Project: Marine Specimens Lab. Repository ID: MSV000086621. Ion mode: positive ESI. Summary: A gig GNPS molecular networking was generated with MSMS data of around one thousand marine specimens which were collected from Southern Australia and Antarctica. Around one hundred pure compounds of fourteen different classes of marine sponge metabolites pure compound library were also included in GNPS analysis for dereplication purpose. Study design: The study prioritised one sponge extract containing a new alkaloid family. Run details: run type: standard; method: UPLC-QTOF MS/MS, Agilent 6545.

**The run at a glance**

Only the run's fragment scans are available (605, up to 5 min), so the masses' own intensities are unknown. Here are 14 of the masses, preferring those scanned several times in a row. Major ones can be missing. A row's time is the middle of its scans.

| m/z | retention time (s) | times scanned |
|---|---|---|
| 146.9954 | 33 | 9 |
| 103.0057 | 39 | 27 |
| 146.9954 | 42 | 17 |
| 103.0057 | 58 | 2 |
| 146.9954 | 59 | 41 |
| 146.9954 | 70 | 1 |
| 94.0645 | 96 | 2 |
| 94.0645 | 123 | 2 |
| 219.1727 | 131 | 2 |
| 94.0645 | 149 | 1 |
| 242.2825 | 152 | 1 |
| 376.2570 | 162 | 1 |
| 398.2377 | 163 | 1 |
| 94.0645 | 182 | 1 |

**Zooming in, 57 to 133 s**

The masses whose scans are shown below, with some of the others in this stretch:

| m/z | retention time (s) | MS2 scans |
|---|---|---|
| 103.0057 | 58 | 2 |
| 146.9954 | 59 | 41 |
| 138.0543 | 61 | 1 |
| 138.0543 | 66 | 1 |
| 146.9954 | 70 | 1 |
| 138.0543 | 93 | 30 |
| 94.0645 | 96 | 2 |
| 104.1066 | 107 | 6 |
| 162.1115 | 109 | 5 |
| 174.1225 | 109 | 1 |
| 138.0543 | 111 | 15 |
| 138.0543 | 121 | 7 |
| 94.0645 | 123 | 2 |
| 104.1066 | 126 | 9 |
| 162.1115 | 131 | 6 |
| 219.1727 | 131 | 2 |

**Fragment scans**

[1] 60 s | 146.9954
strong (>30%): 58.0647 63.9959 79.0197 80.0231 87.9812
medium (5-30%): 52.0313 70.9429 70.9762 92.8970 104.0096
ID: Likely inorganic or metal-containing ion. This scan alone may not settle the call.

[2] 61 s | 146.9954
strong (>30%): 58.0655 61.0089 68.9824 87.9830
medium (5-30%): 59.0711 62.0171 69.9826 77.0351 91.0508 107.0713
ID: Likely inorganic or metal-containing ion. This scan alone may not settle the call.

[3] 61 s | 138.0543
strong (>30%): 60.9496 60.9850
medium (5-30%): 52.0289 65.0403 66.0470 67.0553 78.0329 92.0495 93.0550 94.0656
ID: Losses from the precursor: CO2 to 94.0656, CH2O2 to 92.0495, C2H4O2 to 78.0329. Ion formula C7H8NO2+; adduct and structure open. This scan alone may not settle the call. Some main peaks are unassigned, so the spectrum may be mixed.

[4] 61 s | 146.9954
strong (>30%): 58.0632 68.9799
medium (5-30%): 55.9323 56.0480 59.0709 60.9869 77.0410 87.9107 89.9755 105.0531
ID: Likely inorganic or metal-containing ion. This scan alone may not settle the call.

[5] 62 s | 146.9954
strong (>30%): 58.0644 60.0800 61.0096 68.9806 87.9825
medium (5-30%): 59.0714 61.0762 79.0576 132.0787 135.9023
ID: Likely inorganic or metal-containing ion. This scan alone may not settle the call.

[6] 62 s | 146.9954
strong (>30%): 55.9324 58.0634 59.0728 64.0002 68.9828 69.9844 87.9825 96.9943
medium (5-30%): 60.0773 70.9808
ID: Likely inorganic or metal-containing ion. This scan alone may not settle the call.

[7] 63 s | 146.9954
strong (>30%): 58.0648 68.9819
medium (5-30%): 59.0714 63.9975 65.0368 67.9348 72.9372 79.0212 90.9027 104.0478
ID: Likely inorganic or metal-containing ion. This scan alone may not settle the call.

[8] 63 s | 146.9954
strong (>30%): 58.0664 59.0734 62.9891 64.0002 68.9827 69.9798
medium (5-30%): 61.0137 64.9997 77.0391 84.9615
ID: Likely inorganic or metal-containing ion. This scan alone may not settle the call.

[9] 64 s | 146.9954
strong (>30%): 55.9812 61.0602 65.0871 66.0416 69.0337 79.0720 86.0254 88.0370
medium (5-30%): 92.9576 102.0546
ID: Tentative composition C4H4ClN2O2+. This scan alone may not settle the call. Some main peaks are unassigned, so the spectrum may be mixed.

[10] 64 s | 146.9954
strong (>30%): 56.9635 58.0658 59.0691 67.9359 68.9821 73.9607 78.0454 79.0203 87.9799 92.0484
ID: Likely inorganic or metal-containing ion. This scan alone may not settle the call.

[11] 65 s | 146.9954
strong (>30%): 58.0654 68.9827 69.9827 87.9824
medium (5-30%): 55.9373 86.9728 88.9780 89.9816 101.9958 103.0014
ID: Likely inorganic or metal-containing ion. This scan alone may not settle the call.

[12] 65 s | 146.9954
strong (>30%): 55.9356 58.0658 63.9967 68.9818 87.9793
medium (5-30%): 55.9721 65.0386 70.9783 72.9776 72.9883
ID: Likely inorganic or metal-containing ion. This scan alone may not settle the call.

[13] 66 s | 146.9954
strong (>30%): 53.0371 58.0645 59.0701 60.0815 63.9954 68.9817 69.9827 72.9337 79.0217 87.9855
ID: Likely inorganic or metal-containing ion. This scan alone may not settle the call.

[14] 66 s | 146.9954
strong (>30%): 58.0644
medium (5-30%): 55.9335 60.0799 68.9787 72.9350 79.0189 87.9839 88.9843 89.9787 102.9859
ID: Likely inorganic or metal-containing ion. This scan alone may not settle the call.

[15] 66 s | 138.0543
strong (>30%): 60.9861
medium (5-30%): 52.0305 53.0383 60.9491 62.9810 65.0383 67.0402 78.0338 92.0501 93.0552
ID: Losses from the precursor: CH2O2 to 92.0501, C2H4O2 to 78.0338. Ion formula C7H8NO2+; adduct and structure open. This scan alone may not settle the call. Some main peaks are unassigned, so the spectrum may be mixed.

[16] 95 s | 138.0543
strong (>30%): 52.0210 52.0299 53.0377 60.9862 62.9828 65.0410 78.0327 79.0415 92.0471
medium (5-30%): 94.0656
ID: Losses from the precursor: CO2 to 94.0656, C2H4O2 to 78.0327. Ion formula C7H8NO2+; adduct and structure open. This scan alone may not settle the call. Some main peaks are unassigned, so the spectrum may be mixed.

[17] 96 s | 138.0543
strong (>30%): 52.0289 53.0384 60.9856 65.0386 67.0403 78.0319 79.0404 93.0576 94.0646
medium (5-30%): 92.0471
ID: Losses from the precursor: CO2 to 94.0646. Ion formula C7H8NO2+; adduct and structure open. This scan alone may not settle the call.

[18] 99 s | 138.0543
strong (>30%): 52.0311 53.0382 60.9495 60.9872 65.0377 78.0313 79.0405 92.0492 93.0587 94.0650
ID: Losses from the precursor: CO2 to 94.0650, CH2O2 to 92.0492. Ion formula C7H8NO2+; adduct and structure open.

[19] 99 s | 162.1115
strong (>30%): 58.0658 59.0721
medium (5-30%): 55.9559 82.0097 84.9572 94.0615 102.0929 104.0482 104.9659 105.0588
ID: Tentative composition C7H16NO3+.

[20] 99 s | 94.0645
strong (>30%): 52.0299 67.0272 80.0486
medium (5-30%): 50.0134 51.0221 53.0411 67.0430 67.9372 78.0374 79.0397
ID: C6H8N+; most likely C6H7N as [M+H]+. No structure assigned. This scan alone may not settle the call.
Ranked candidates for C6H7N [M+H]+: 2-Methylpyridine, Cc1ccccn1, p=17%; Aniline, Nc1ccccc1, p=9%; 3-Methylpyridine, Cc1cccnc1, p=6%; 4-Methylpyridine, Cc1ccncc1, p=3%; something else, p=65%

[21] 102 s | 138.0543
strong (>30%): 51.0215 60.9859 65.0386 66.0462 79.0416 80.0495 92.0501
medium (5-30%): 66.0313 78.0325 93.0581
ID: Losses from the precursor: CH2O2 to 92.0501, C2H4O2 to 78.0325. Assigned product ions: 92.0501 C6H6N+, 65.0386 C5H5+. Ion formula C7H8NO2+; adduct and structure open.

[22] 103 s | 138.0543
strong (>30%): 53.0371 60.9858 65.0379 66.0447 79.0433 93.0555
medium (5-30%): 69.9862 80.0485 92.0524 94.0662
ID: Ion formula C7H8NO2+; adduct and structure open. This scan alone may not settle the call. Some main peaks are unassigned, so the spectrum may be mixed.

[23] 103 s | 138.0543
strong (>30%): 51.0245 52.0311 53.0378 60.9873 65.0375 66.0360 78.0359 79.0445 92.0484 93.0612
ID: Losses from the precursor: CH2O2 to 92.0484. Ion formula C7H8NO2+; adduct and structure open. This scan alone may not settle the call. Some main peaks are unassigned, so the spectrum may be mixed.

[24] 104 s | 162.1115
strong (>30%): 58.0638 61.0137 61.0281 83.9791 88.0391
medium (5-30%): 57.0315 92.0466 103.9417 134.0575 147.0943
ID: Tentative composition C7H16NO3+. Some main peaks are unassigned, so the spectrum may be mixed.

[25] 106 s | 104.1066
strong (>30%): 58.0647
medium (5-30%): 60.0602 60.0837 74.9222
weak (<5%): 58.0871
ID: Losses from the precursor: C2H6O to 58.0647. Ion formula C5H14NO+; adduct and structure open. Class: Organonitrogen compounds. This scan alone may not settle the call.

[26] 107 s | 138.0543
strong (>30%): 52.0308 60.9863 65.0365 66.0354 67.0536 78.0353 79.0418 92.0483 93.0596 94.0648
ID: Losses from the precursor: CO2 to 94.0648, CH2O2 to 92.0483. Ion formula C7H8NO2+; adduct and structure open. This scan alone may not settle the call.

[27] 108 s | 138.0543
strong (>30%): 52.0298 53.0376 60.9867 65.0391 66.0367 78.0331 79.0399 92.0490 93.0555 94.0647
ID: Losses from the precursor: CO2 to 94.0647, CH2O2 to 92.0490, C2H4O2 to 78.0331. Ion formula C7H8NO2+; adduct and structure open. This scan alone may not settle the call.

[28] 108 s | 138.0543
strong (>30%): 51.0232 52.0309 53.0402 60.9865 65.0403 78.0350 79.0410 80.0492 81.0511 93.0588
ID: Ion formula C7H8NO2+; adduct and structure open. This scan alone may not settle the call. Some main peaks are unassigned, so the spectrum may be mixed.

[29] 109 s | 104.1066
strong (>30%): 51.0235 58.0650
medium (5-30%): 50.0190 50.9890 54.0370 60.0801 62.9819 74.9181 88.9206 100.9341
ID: Losses from the precursor: C2H6O to 58.0650. Ion formula C5H14NO+; adduct and structure open. This scan alone may not settle the call.

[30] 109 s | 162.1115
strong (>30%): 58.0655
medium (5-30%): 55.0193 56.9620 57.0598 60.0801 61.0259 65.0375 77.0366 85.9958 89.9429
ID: Tentative composition C7H16NO3+.

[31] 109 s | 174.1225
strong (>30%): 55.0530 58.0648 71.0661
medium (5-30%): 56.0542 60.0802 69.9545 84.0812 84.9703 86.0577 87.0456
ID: Tentative composition C7H16N3O2+. This scan alone may not settle the call. Some main peaks are unassigned, so the spectrum may be mixed.

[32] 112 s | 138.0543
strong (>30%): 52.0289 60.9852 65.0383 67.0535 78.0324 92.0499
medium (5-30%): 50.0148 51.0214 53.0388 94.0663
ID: Losses from the precursor: CH2O2 to 92.0499, C2H4O2 to 78.0324. Assigned ions: 78.0324 C5H4N+, 67.0535 C5H7+, 65.0383 C5H5+. Ion formula C7H8NO2+; adduct and structure open. Class: Pyridines and derivatives.

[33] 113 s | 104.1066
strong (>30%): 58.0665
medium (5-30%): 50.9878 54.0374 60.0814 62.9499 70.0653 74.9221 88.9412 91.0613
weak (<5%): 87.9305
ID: Ion formula C5H14NO+; adduct and structure open. This scan alone may not settle the call.

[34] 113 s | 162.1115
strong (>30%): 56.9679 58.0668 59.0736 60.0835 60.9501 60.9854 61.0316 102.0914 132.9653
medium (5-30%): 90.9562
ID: Losses from the precursor: C2H4O2 to 102.0914. Tentative composition C7H16NO3+. Some main peaks are unassigned, so the spectrum may be mixed.

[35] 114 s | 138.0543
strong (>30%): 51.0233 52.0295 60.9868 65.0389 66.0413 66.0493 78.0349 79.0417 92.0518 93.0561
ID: Ion formula C7H8NO2+; adduct and structure open. Class: Pyridines and derivatives.

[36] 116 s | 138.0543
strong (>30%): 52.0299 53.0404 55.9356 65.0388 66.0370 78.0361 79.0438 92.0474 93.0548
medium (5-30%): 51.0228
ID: Ion formula C7H8NO2+; adduct and structure open. This scan alone may not settle the call. Some main peaks are unassigned, so the spectrum may be mixed.

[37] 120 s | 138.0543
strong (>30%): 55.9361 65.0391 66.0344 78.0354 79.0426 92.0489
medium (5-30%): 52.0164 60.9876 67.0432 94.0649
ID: Losses from the precursor: CO2 to 94.0649, CH2O2 to 92.0489. Ion formula C7H8NO2+; adduct and structure open. This scan alone may not settle the call.

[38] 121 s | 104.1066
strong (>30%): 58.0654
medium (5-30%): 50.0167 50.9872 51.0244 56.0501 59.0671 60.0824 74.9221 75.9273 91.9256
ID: Losses from the precursor: C2H6O to 58.0654. Ion formula C5H14NO+; adduct and structure open. This scan alone may not settle the call.

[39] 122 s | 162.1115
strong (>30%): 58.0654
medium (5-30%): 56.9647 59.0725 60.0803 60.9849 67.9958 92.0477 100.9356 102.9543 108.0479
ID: Fragment formulas: 60.0803 C3H10N+, 58.0654 C3H8N+. Tentative composition C7H16NO3+.

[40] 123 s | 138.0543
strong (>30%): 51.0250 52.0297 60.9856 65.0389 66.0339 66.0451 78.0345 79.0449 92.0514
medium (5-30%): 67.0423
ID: Losses from the precursor: C2H4O2 to 78.0345. Ion formula C7H8NO2+; adduct and structure open. This scan alone may not settle the call.

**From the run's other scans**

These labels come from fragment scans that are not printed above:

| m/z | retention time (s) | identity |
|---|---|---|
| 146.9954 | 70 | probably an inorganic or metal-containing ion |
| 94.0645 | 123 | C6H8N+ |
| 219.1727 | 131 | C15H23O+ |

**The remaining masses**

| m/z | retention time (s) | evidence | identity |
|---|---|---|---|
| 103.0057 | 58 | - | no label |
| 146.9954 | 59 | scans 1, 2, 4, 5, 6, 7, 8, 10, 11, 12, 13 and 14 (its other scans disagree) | probably an inorganic or metal-containing ion |
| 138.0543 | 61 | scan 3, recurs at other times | probably C7H8NO2+ (the spectrum may be mixed) (perhaps background, or a peak's tail) |
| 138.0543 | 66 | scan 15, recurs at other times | probably C7H8NO2+ (the spectrum may be mixed) (perhaps background, or a peak's tail) |
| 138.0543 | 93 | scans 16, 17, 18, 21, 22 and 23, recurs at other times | probably C7H8NO2+ (the spectrum may be mixed) (perhaps background, or a peak's tail) |
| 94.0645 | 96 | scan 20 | probably C6H7N [M+H]+ |
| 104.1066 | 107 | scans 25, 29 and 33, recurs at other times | probably C5H14NO+ (perhaps background, or a peak's tail) |
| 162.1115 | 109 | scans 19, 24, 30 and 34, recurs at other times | tentatively C7H16NO3+ (perhaps background, or a peak's tail) |
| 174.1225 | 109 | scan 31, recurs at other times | tentatively C7H16N3O2+ (the spectrum may be mixed) (perhaps background, or a peak's tail) |
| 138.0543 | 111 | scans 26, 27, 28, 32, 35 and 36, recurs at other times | probably C7H8NO2+ (perhaps background, or a peak's tail) |
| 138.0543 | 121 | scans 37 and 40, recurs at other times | probably C7H8NO2+ (perhaps background, or a peak's tail) |
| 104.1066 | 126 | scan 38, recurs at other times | probably C5H14NO+ (perhaps background, or a peak's tail) |
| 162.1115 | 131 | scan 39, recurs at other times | tentatively C7H16NO3+ (perhaps background, or a peak's tail) |